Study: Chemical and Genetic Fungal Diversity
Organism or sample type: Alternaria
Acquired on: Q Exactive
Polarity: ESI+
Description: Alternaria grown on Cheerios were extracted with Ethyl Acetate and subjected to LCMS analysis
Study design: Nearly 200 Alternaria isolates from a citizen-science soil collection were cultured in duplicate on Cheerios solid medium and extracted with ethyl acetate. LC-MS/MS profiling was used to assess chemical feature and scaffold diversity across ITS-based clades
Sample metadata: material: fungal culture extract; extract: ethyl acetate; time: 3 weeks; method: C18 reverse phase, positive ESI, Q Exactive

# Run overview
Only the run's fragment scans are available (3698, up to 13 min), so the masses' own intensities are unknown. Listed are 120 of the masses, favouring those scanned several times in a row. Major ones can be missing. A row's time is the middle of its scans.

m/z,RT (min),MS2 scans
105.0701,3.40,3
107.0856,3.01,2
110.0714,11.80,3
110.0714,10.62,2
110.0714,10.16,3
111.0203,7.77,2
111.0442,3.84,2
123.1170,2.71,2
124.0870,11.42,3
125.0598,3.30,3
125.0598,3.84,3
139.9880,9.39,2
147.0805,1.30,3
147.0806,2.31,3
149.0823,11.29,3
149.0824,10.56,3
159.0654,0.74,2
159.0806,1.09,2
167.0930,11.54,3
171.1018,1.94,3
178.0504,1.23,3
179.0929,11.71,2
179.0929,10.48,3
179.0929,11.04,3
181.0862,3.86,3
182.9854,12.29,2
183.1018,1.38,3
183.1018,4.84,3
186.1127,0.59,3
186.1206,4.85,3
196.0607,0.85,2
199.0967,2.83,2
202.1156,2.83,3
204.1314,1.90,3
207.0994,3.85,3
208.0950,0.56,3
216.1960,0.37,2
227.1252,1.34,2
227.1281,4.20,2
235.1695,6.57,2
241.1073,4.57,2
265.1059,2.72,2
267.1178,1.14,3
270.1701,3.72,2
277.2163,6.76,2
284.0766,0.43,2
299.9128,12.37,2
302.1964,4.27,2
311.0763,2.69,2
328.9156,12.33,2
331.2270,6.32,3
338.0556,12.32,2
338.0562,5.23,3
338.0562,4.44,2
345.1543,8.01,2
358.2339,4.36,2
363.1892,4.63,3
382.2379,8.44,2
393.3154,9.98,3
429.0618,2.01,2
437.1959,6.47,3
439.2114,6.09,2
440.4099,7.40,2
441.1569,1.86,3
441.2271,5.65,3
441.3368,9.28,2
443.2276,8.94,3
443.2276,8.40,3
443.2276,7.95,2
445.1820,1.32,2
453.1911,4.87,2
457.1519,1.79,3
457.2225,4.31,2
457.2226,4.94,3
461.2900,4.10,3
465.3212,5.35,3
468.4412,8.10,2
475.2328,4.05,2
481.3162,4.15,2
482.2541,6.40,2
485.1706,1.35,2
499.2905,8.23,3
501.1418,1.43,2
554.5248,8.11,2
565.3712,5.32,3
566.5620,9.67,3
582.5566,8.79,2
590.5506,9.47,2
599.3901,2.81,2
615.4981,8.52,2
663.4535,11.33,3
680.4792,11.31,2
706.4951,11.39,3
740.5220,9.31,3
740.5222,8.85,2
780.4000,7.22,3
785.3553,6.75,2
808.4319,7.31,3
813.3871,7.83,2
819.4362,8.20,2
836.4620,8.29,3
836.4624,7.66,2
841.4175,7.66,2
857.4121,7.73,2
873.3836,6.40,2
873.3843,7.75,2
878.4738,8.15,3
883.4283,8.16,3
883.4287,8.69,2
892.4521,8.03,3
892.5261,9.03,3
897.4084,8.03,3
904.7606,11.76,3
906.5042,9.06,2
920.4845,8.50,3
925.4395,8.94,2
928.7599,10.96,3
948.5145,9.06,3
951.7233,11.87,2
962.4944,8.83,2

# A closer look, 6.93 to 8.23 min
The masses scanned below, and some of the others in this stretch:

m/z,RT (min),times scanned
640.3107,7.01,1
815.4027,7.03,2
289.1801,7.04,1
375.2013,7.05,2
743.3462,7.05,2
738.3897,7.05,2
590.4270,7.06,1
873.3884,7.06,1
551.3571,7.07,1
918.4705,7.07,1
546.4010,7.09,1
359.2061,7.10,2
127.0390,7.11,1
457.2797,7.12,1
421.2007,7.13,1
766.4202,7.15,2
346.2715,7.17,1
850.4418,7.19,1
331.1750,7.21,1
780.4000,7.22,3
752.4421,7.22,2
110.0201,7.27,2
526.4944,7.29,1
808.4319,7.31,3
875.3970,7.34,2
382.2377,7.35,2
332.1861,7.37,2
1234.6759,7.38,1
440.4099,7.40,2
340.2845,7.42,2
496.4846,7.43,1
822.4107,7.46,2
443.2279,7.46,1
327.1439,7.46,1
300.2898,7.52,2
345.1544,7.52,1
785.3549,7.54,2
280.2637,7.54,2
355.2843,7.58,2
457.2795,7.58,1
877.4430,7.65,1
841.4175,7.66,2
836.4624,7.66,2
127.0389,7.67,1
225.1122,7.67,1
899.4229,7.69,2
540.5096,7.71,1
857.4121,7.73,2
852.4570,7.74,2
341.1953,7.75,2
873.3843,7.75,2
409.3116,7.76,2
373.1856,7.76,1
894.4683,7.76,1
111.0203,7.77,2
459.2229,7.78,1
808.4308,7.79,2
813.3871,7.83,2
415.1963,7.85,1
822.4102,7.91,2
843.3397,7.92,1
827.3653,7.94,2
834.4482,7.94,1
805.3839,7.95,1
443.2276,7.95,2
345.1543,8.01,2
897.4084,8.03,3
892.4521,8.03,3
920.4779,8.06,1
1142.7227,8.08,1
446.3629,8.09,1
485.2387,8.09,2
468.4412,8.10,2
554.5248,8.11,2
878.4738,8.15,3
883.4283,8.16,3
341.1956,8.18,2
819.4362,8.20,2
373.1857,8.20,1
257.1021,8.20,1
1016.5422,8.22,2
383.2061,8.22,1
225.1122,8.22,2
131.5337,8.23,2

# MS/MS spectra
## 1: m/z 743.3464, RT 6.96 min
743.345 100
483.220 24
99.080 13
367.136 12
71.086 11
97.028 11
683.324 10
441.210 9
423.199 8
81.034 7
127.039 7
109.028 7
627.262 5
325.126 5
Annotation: Ion C34H56NaO16+, likely [M+Na]+ of C34H56O16; structure open.
Peaks:
- 71.086 C5H11+
- 81.034 C5H5O+
- 97.028 C5H5O2+
- 99.080 C6H11O+
- 109.028 C6H5O2+
- 127.039 C6H7O3+
- 325.126 C14H22NaO7+
- 367.136 C16H24NaO8+
- 423.199 C20H32NaO8+
- 441.210 C20H34NaO9+
- 483.220 C22H36NaO10+
- 627.262 C28H44NaO14+
- 683.324 C32H52NaO14+ loss of C2H4O2
- 743.345 C34H56NaO16+ (precursor)

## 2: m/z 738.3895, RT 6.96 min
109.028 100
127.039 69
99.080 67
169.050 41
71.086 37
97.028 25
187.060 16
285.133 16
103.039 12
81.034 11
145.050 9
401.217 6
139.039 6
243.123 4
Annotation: Comes out with scan 1, and the two masses fit one molecule, C34H56O16, as [M+Na]+ there and [M+NH4]+ here. The ion is then C34H60NO16+.
Peaks:
- 71.086 C5H11+
- 81.034 C5H5O+
- 97.028 C5H5O2+
- 99.080 C6H11O+
- 103.039 C4H7O3+
- 109.028 C6H5O2+
- 127.039 C6H7O3+
- 139.039 C7H7O3+
- 145.050 C6H9O4+
- 169.050 C8H9O4+
- 187.060 C8H11O5+
- 243.123 C12H19O5+
- 285.133 C14H21O6+
- 401.217 C20H33O8+

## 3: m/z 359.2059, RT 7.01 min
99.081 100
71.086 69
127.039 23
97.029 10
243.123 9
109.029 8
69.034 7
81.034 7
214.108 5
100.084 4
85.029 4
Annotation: Best ion formula, uncertain: C18H31O7+. A better scan would help confirm this.
Peaks:
- 69.034 C4H5O+
- 71.086 C5H11+
- 81.034 C5H5O+
- 97.029 C5H5O2+
- 99.081 C6H11O+
- 109.029 C6H5O2+
- 127.039 C6H7O3+
- 243.123 C12H19O5+

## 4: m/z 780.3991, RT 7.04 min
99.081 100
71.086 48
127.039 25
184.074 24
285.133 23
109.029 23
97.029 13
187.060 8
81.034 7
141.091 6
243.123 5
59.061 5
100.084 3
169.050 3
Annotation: Best ion formula, uncertain: C36H62NO17+.
Peaks:
- 71.086 C5H11+
- 81.034 C5H5O+
- 97.029 C5H5O2+
- 99.081 C6H11O+
- 109.029 C6H5O2+
- 127.039 C6H7O3+
- 141.091 C8H13O2+
- 187.060 C8H11O5+
- 243.123 C12H19O5+
- 285.133 C14H21O6+

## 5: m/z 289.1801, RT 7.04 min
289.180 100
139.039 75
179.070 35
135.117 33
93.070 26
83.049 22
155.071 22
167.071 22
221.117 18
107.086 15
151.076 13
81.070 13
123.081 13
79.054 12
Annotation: Tentatively prosolanapyrone I, CC=CC=CCCCCC=Cc1cc(OC)c(C)c(=O)o1 or a related isomer (C18H24O3, [M+H]+).
Peaks:
- 79.054 C6H7+
- 81.070 C6H9+
- 83.049 C5H7O+
- 93.070 C7H9+
- 107.086 C8H11+
- 123.081 C8H11O+
- 135.117 C10H15+
- 139.039 C7H7O3+
- 151.076 C9H11O2+
- 155.071 C8H11O3+
- 167.071 C9H11O3+
- 179.070 C10H11O3+
- 221.117 C13H17O3+ loss of C5H8
- 289.180 C18H25O3+ (precursor)
Candidates for C18H24O3 [M+H]+, with the chance of each:
- prosolanapyrone I, CC=CC=CCCCCC=Cc1cc(OC)c(C)c(=O)o1 37%
- other 63%

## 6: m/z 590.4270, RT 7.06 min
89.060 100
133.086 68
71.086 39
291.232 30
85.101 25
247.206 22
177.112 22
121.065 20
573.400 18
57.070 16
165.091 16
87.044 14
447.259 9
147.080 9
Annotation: Tentatively CCCCCCCCCc1ccc(OCCOCCOCCOCCOCCOCCOCCOCCO)cc1 or a related isomer (C31H56O9, [M+NH4]+). Class: Phenol ethers.
Peaks:
- 57.070 C4H9+
- 71.086 C5H11+
- 85.101 C6H13+
- 87.044 C4H7O2+
- 121.065 C8H9O+
- 147.080 C10H11O+
- 165.091 C10H13O2+
- 247.206 C17H27O+
- 291.232 C19H31O2+
- 447.259 C22H39O9+
- 573.400 C31H57O9+ loss of NH3
Candidates for C31H56O9 [M+NH4]+, with the chance of each:
- CCCCCCCCCc1ccc(OCCOCCOCCOCCOCCOCCOCCOCCO)cc1 30%
- CCCCCCC(C)(C)c1ccc(OCCOCCOCCOCCOCCOCCOCCOCCO)cc1 20%
- other 50%

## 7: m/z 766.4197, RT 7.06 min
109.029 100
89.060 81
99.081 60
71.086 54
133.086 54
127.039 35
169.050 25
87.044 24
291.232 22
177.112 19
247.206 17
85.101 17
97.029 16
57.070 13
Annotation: Best ion formula, uncertain: C36H64NO16+.
Peaks:
- 57.070 C4H9+
- 71.086 C5H11+
- 85.101 C6H13+
- 87.044 C4H7O2+
- 89.060 C4H9O2+
- 97.029 C5H5O2+
- 99.081 C6H11O+
- 109.029 C6H5O2+
- 127.039 C6H7O3+
- 133.086 C6H13O3+
- 169.050 C8H9O4+
- 177.112 C8H17O4+
- 247.206 C17H27O+
- 291.232 C19H31O2+

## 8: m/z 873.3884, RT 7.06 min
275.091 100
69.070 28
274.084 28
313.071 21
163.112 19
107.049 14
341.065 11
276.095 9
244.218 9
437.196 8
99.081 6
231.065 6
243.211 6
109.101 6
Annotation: Best ion formula, uncertain: C40H66KO18+. Another ion of the same compound would help confirm this.
Peaks:
- 69.070 C5H9+
- 99.081 C6H11O+
- 107.049 C7H7O+
- 109.101 C8H13+
- 163.112 C11H15O+
- 231.065 C13H11O4+
- 243.211 C18H27+
- 274.084 C15H14O5+•
- 275.091 C15H15O5+
- 313.071 C17H13O6+
- 341.065 C18H13O7+
- 437.196 C26H29O6+

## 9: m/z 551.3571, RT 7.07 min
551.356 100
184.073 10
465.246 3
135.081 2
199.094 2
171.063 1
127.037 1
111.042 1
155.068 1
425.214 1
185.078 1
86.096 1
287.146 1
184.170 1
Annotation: Low-mass fragments fit 135.081 C9H11O+, 86.096 C5H12N+. Formula: undetermined. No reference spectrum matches.

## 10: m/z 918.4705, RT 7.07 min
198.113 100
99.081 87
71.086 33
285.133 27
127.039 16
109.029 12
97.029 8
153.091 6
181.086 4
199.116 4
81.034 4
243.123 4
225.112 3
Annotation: Best ion formula, uncertain: C44H72NO19+.
Peaks:
- 71.086 C5H11+
- 81.034 C5H5O+
- 97.029 C5H5O2+
- 99.081 C6H11O+
- 109.029 C6H5O2+
- 127.039 C6H7O3+
- 153.091 C9H13O2+
- 181.086 C10H13O3+
- 198.113 C10H16NO3+
- 285.133 C14H21O6+

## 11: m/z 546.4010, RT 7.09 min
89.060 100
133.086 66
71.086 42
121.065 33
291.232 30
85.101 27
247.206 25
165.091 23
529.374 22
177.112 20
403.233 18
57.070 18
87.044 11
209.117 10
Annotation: Tentatively CCCCCCCCCc1ccc(OCCOCCOCCOCCOCCOCCOCCO)cc1 or a related isomer (C29H52O8, [M+NH4]+).
Peaks:
- 57.070 C4H9+
- 71.086 C5H11+
- 85.101 C6H13+
- 87.044 C4H7O2+
- 121.065 C8H9O+
- 165.091 C10H13O2+
- 209.117 C12H17O3+
- 247.206 C17H27O+
- 291.232 C19H31O2+
- 403.233 C20H35O8+
- 529.374 C29H53O8+ loss of NH3
Candidates for C29H52O8 [M+NH4]+, with the chance of each:
- CCCCCCCCCc1ccc(OCCOCCOCCOCCOCCOCCOCCO)cc1 22%
- CCCCCCC(C)(C)c1ccc(OCCOCCOCCOCCOCCOCCOCCO)cc1 18%
- other 60%

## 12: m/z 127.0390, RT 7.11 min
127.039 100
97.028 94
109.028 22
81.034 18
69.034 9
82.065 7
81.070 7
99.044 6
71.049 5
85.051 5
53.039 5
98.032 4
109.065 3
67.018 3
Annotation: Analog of Vanillin (COc1cc(C=O)ccc1O); mass difference -26.0157, -C2H2. Formula C6H6O3, [M+H]+. The link is tentative.
Peaks:
- 53.039 C4H5+ loss of C2H2O3
- 69.034 C4H5O+ loss of C2H2O2
- 71.049 C4H7O+ loss of C2O2
- 81.034 C5H5O+ loss of CH2O2
- 97.028 C5H5O2+ loss of CH2O
- 99.044 C5H7O2+ loss of CO
- 109.028 C6H5O2+ loss of H2O
- 127.039 C6H7O3+ (precursor)

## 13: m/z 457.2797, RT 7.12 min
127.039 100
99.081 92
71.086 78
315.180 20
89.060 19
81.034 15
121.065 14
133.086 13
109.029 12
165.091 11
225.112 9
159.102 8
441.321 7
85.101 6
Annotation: The ion is C24H41O8+.
Peaks:
- 71.086 C5H11+
- 81.034 C5H5O+
- 85.101 C6H13+
- 89.060 C4H9O2+
- 99.081 C6H11O+
- 109.029 C6H5O2+
- 121.065 C8H9O+
- 127.039 C6H7O3+
- 133.086 C6H13O3+
- 159.102 C8H15O3+
- 165.091 C10H13O2+
- 225.112 C12H17O4+
- 315.180 C16H27O6+

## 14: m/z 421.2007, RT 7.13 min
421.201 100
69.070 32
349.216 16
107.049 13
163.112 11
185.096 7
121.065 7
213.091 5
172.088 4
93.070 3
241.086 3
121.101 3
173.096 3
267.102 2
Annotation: Ion C26H29O5+, likely [M+H]+ of C26H28O5; structure open.
Peaks:
- 69.070 C5H9+
- 93.070 C7H9+
- 107.049 C7H7O+
- 121.065 C8H9O+
- 163.112 C11H15O+
- 172.088 C12H12O+•
- 173.096 C12H13O+
- 185.096 C13H13O+
- 213.091 C14H13O2+
- 241.086 C15H13O3+
- 267.102 C17H15O3+
- 349.216 C24H29O2+ loss of C2O3
- 421.201 C26H29O5+ (precursor)

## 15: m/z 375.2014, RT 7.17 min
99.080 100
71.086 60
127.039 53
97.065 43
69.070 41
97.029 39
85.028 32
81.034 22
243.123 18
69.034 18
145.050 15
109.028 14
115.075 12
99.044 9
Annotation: The ion is C18H31O8+.
Peaks:
- 69.034 C4H5O+
- 69.070 C5H9+
- 71.086 C5H11+
- 81.034 C5H5O+
- 85.028 C4H5O2+
- 97.029 C5H5O2+
- 97.065 C6H9O+
- 99.044 C5H7O2+
- 99.080 C6H11O+
- 109.028 C6H5O2+
- 115.075 C6H11O2+
- 127.039 C6H7O3+
- 145.050 C6H9O4+
- 243.123 C12H19O5+

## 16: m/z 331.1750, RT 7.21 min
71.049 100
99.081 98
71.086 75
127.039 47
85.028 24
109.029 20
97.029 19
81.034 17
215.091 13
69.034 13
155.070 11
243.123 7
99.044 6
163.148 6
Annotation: The ion is C16H27O7+.
Peaks:
- 69.034 C4H5O+
- 71.049 C4H7O+
- 71.086 C5H11+
- 81.034 C5H5O+
- 85.028 C4H5O2+
- 97.029 C5H5O2+
- 99.044 C5H7O2+
- 99.081 C6H11O+
- 109.029 C6H5O2+
- 127.039 C6H7O3+
- 155.070 C8H11O3+
- 163.148 C12H19+
- 215.091 C10H15O5+
- 243.123 C12H19O5+ loss of C4H8O2

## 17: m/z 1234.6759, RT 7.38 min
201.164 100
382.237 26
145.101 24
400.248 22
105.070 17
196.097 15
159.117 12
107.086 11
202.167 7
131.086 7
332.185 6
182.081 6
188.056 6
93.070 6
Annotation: Low-mass fragments fit 159.117 C12H15+, 145.101 C11H13+, 131.086 C10H11+, 107.086 C8H11+, 105.070 C8H9+, 93.070 C7H9+. Formula: undetermined. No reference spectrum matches.

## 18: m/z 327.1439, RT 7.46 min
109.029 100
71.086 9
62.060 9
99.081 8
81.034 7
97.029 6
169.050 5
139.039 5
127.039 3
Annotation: The ion is C16H23O7+.
Peaks:
- 71.086 C5H11+
- 81.034 C5H5O+
- 97.029 C5H5O2+
- 99.081 C6H11O+
- 109.029 C6H5O2+
- 139.039 C7H7O3+
- 169.050 C8H9O4+

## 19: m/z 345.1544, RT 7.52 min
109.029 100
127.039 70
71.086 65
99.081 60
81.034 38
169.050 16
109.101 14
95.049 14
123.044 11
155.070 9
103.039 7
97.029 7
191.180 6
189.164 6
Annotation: Best ion formula, uncertain: C16H25O8+.
Peaks:
- 71.086 C5H11+
- 81.034 C5H5O+
- 95.049 C6H7O+
- 97.029 C5H5O2+
- 99.081 C6H11O+
- 103.039 C4H7O3+
- 109.029 C6H5O2+
- 109.101 C8H13+
- 123.044 C7H7O2+
- 127.039 C6H7O3+
- 155.070 C8H11O3+
- 169.050 C8H9O4+
- 189.164 C14H21+

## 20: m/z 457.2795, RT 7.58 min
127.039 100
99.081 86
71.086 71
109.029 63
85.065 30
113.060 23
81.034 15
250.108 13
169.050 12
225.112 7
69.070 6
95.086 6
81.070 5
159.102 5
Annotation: The ion is C24H41O8+.
Peaks:
- 69.070 C5H9+
- 71.086 C5H11+
- 81.034 C5H5O+
- 81.070 C6H9+
- 85.065 C5H9O+
- 95.086 C7H11+
- 99.081 C6H11O+
- 109.029 C6H5O2+
- 113.060 C6H9O2+
- 127.039 C6H7O3+
- 159.102 C8H15O3+
- 169.050 C8H9O4+
- 225.112 C12H17O4+

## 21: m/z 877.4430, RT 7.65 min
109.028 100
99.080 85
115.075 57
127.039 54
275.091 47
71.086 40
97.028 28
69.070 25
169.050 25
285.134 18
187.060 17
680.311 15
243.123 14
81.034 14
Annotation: Best ion formula, uncertain: C42H69O19+.
Peaks:
- 69.070 C5H9+
- 71.086 C5H11+
- 81.034 C5H5O+
- 97.028 C5H5O2+
- 99.080 C6H11O+
- 109.028 C6H5O2+
- 115.075 C6H11O2+
- 127.039 C6H7O3+
- 169.050 C8H9O4+
- 187.060 C8H11O5+
- 243.123 C12H19O5+
- 275.091 C15H15O5+
- 285.134 C14H21O6+

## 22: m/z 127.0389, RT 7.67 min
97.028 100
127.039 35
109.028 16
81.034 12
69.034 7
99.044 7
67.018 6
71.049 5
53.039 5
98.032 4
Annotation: Level 3: related to the [M+H]+ ion of Vanillin, COc1cc(C=O)ccc1O, with -C2H2 (-26.0157 Da). Ion C6H7O3+, neutral C6H6O3. Reads as C2H2 fewer. Treat the relationship as a lead only.
Peaks:
- 53.039 C4H5+ loss of C2H2O3
- 69.034 C4H5O+ loss of C2H2O2
- 71.049 C4H7O+ loss of C2O2
- 81.034 C5H5O+ loss of CH2O2
- 97.028 C5H5O2+ loss of CH2O
- 99.044 C5H7O2+ loss of CO
- 109.028 C6H5O2+ loss of H2O
- 127.039 C6H7O3+ (precursor)

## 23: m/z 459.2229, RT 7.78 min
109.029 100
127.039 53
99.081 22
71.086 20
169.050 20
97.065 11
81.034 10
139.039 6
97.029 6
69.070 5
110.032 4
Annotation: The ion is C22H35O10+.
Peaks:
- 69.070 C5H9+
- 71.086 C5H11+
- 81.034 C5H5O+
- 97.029 C5H5O2+
- 97.065 C6H9O+
- 99.081 C6H11O+
- 109.029 C6H5O2+
- 127.039 C6H7O3+
- 139.039 C7H7O3+
- 169.050 C8H9O4+

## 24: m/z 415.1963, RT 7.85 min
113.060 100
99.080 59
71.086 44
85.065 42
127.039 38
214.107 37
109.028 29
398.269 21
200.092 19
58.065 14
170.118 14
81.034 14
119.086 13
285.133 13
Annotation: Low-mass fragments fit 170.118 C9H16NO2+, 127.039 C6H7O3+, 119.086 C9H11+, 113.060 C6H9O2+, 109.028 C6H5O2+, 99.080 C6H11O+, 85.065 C5H9O+, 81.034 C5H5O+, 71.086 C5H11+, 58.065 C3H8N+. Formula: undetermined. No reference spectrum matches.

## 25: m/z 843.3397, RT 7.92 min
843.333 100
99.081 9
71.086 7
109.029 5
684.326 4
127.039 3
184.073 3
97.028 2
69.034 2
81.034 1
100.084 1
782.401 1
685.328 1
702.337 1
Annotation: Low-mass fragments fit 127.039 C6H7O3+, 109.029 C6H5O2+, 99.081 C6H11O+, 97.028 C5H5O2+, 81.034 C5H5O+, 71.086 C5H11+, 69.034 C4H5O+. Formula: undetermined. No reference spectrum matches.

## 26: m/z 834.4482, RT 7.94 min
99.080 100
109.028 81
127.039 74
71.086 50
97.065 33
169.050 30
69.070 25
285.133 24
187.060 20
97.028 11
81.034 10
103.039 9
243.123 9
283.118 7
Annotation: Ion C40H68NO17+, likely [M+NH4]+ of C40H64O17; structure open.
Peaks:
- 69.070 C5H9+
- 71.086 C5H11+
- 81.034 C5H5O+
- 97.028 C5H5O2+
- 97.065 C6H9O+
- 99.080 C6H11O+
- 103.039 C4H7O3+
- 109.028 C6H5O2+
- 127.039 C6H7O3+
- 169.050 C8H9O4+
- 187.060 C8H11O5+
- 243.123 C12H19O5+
- 283.118 C14H19O6+
- 285.133 C14H21O6+

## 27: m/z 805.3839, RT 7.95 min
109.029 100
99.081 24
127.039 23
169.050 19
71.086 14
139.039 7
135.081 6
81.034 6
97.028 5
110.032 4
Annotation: The ion is C38H61O18+.
Peaks:
- 71.086 C5H11+
- 81.034 C5H5O+
- 97.028 C5H5O2+
- 99.081 C6H11O+
- 109.029 C6H5O2+
- 127.039 C6H7O3+
- 135.081 C9H11O+
- 139.039 C7H7O3+
- 169.050 C8H9O4+

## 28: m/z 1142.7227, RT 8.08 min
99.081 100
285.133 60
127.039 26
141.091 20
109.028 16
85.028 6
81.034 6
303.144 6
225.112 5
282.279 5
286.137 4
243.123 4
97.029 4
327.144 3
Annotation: Low-mass fragments fit 141.091 C8H13O2+, 127.039 C6H7O3+, 109.028 C6H5O2+, 99.081 C6H11O+, 85.028 C4H5O2+, 81.034 C5H5O+. Formula: undetermined. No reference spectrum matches.

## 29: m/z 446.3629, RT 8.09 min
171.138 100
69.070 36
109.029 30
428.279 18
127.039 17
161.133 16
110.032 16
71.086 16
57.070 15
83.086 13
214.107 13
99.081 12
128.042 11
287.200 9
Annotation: Ion C28H48NO3+, likely [M+NH4]+ of C28H44O3; structure open.
Peaks:
- 57.070 C4H9+
- 69.070 C5H9+
- 71.086 C5H11+
- 83.086 C6H11+
- 99.081 C6H11O+
- 109.029 C6H5O2+
- 127.039 C6H7O3+
- 161.133 C12H17+
- 171.138 C10H19O2+
- 287.200 C19H27O2+

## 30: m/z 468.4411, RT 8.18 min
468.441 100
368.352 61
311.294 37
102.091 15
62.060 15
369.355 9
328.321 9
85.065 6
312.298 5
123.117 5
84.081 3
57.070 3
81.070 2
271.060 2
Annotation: [M+H]+ of C29H57NO3; probably CCCCCCCCCCCCCCCCCC(=O)OCCN1C(C)(C)CC(O)CC1(C)C or a near isomer.
Peaks:
- 57.070 C4H9+
- 62.060 C2H8NO+
- 84.081 C5H10N+
- 85.065 C5H9O+
- 102.091 C5H12NO+
- 123.117 C9H15+
- 311.294 C20H39O2+
- 328.321 C20H42NO2+
- 368.352 C23H46NO2+
- 468.441 C29H58NO3+ (precursor)

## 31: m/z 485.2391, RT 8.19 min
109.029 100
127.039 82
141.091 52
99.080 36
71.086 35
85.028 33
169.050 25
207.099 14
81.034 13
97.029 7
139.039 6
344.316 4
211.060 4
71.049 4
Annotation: Best ion formula, uncertain: C24H37O10+.
Peaks:
- 71.086 C5H11+
- 81.034 C5H5O+
- 85.028 C4H5O2+
- 97.029 C5H5O2+
- 99.080 C6H11O+
- 109.029 C6H5O2+
- 127.039 C6H7O3+
- 139.039 C7H7O3+
- 141.091 C8H13O2+
- 169.050 C8H9O4+

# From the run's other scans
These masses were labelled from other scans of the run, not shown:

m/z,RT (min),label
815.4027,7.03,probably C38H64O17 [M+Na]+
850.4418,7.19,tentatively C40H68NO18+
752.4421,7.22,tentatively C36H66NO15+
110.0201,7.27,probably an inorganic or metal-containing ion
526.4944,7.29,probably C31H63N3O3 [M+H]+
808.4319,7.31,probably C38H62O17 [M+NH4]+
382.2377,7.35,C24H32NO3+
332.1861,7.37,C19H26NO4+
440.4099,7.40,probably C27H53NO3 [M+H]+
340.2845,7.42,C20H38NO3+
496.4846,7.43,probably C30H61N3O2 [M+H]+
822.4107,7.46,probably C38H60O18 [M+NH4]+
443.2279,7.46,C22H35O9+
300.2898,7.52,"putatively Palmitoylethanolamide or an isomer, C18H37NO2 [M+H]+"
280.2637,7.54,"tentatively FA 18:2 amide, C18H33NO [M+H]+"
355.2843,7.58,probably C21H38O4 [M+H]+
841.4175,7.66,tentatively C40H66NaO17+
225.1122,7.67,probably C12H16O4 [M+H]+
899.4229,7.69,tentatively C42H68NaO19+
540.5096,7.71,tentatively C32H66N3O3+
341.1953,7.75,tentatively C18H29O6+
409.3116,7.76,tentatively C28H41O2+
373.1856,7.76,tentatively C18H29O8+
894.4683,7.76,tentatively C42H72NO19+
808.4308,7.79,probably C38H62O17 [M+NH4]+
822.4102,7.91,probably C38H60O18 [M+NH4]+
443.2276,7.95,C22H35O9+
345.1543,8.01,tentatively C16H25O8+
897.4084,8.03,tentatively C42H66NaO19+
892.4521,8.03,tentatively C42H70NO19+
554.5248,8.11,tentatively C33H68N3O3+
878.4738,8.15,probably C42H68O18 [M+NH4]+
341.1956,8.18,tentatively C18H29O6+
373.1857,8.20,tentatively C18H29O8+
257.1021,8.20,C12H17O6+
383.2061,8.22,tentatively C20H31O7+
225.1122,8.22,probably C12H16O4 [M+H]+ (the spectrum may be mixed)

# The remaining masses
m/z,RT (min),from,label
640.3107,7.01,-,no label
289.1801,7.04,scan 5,"tentatively prosolanapyrone I or an isomer, C18H24O3 [M+H]+"
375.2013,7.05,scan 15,C18H31O8+
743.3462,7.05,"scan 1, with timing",probably [M+Na]+ of the molecule that gives 738.3897 (C34H56O16)
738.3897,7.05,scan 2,probably C34H56O16 [M+NH4]+
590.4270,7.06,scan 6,"tentatively CCCCCCCCCc1ccc(OCCOCCOCCOCCOCCOCCOCCOCCO)cc1 or an isomer, C31H56O9 [M+NH4]+, usually a lab contaminant"
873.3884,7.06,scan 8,tentatively C40H66KO18+
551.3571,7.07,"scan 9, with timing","probably [M+Na]+ of the molecule that gives 546.4010 (tentatively CCCCCCCCCc1ccc(OCCOCCOCCOCCOCCOCCOCCO)cc1 or an isomer), usually a lab contaminant"
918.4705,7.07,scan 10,tentatively C44H72NO19+
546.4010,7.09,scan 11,"tentatively CCCCCCCCCc1ccc(OCCOCCOCCOCCOCCOCCOCCO)cc1 or an isomer, C29H52O8 [M+NH4]+, usually a lab contaminant"
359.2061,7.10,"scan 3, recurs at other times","tentatively C18H31O7+ (perhaps background, or a peak's tail)"
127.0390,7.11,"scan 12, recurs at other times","probably C6H6O3 [M+H]+ (perhaps background, or a peak's tail)"
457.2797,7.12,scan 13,C24H41O8+
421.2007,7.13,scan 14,probably C26H28O5 [M+H]+
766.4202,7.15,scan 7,tentatively C36H64NO16+
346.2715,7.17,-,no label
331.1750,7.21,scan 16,C16H27O7+
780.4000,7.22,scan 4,tentatively C36H62NO17+
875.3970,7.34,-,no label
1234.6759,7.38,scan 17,no label
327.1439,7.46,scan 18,C16H23O7+
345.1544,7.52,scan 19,tentatively C16H25O8+
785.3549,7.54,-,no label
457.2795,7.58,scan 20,C24H41O8+
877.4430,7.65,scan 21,tentatively C42H69O19+
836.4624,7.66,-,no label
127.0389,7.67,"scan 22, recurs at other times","probably C6H6O3 [M+H]+ (perhaps background, or a peak's tail)"
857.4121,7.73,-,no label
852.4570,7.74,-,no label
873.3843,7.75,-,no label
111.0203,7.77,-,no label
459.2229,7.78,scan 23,C22H35O10+
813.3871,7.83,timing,probably [M+Na]+ of the molecule that gives 808.4308 (C38H62O17)
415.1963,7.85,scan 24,no label
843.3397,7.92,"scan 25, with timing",probably [M+K]+ of the molecule that gives 822.4102 (C38H60O18)
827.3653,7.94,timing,probably [M+Na]+ of the molecule that gives 822.4102 (C38H60O18)
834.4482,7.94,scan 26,probably C40H64O17 [M+NH4]+
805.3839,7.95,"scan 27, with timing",probably [M+H]+ of the molecule that gives 822.4102 (C38H60O18)
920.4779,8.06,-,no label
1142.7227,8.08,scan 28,no label
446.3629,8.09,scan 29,probably C28H44O3 [M+NH4]+
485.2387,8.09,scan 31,tentatively C24H37O10+
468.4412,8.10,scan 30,"likely CCCCCCCCCCCCCCCCCC(=O)OCCN1C(C)(C)CC(O)CC1(C)C or an isomer, C29H57NO3 [M+H]+, usually a lab contaminant"
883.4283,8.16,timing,probably [M+Na]+ of the molecule that gives 878.4738 (C42H68O18)
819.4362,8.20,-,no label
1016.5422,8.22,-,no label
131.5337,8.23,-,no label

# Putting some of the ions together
- At 7.05 min, 2 masses probably come from one molecule, C34H56O16: 738.3897 [M+NH4]+ and 743.3462 [M+Na]+.
- At 7.09 min, 2 masses probably come from one molecule, tentatively CCCCCCCCCc1ccc(OCCOCCOCCOCCOCCOCCOCCO)cc1 or an isomer (C29H52O8), usually a lab contaminant: 546.4010 [M+NH4]+ and 551.3571 [M+Na]+.
- At 7.79 min, 2 masses probably come from one molecule, C38H62O17: 808.4308 [M+NH4]+ and 813.3871 [M+Na]+.
- At 7.91 min, 4 masses probably come from one molecule, C38H60O18: 822.4102 [M+NH4]+, 805.3839 [M+H]+, 827.3653 [M+Na]+ and 843.3397 [M+K]+.
- At 8.15 min, 2 masses probably come from one molecule, C42H68O18: 878.4738 [M+NH4]+ and 883.4283 [M+Na]+.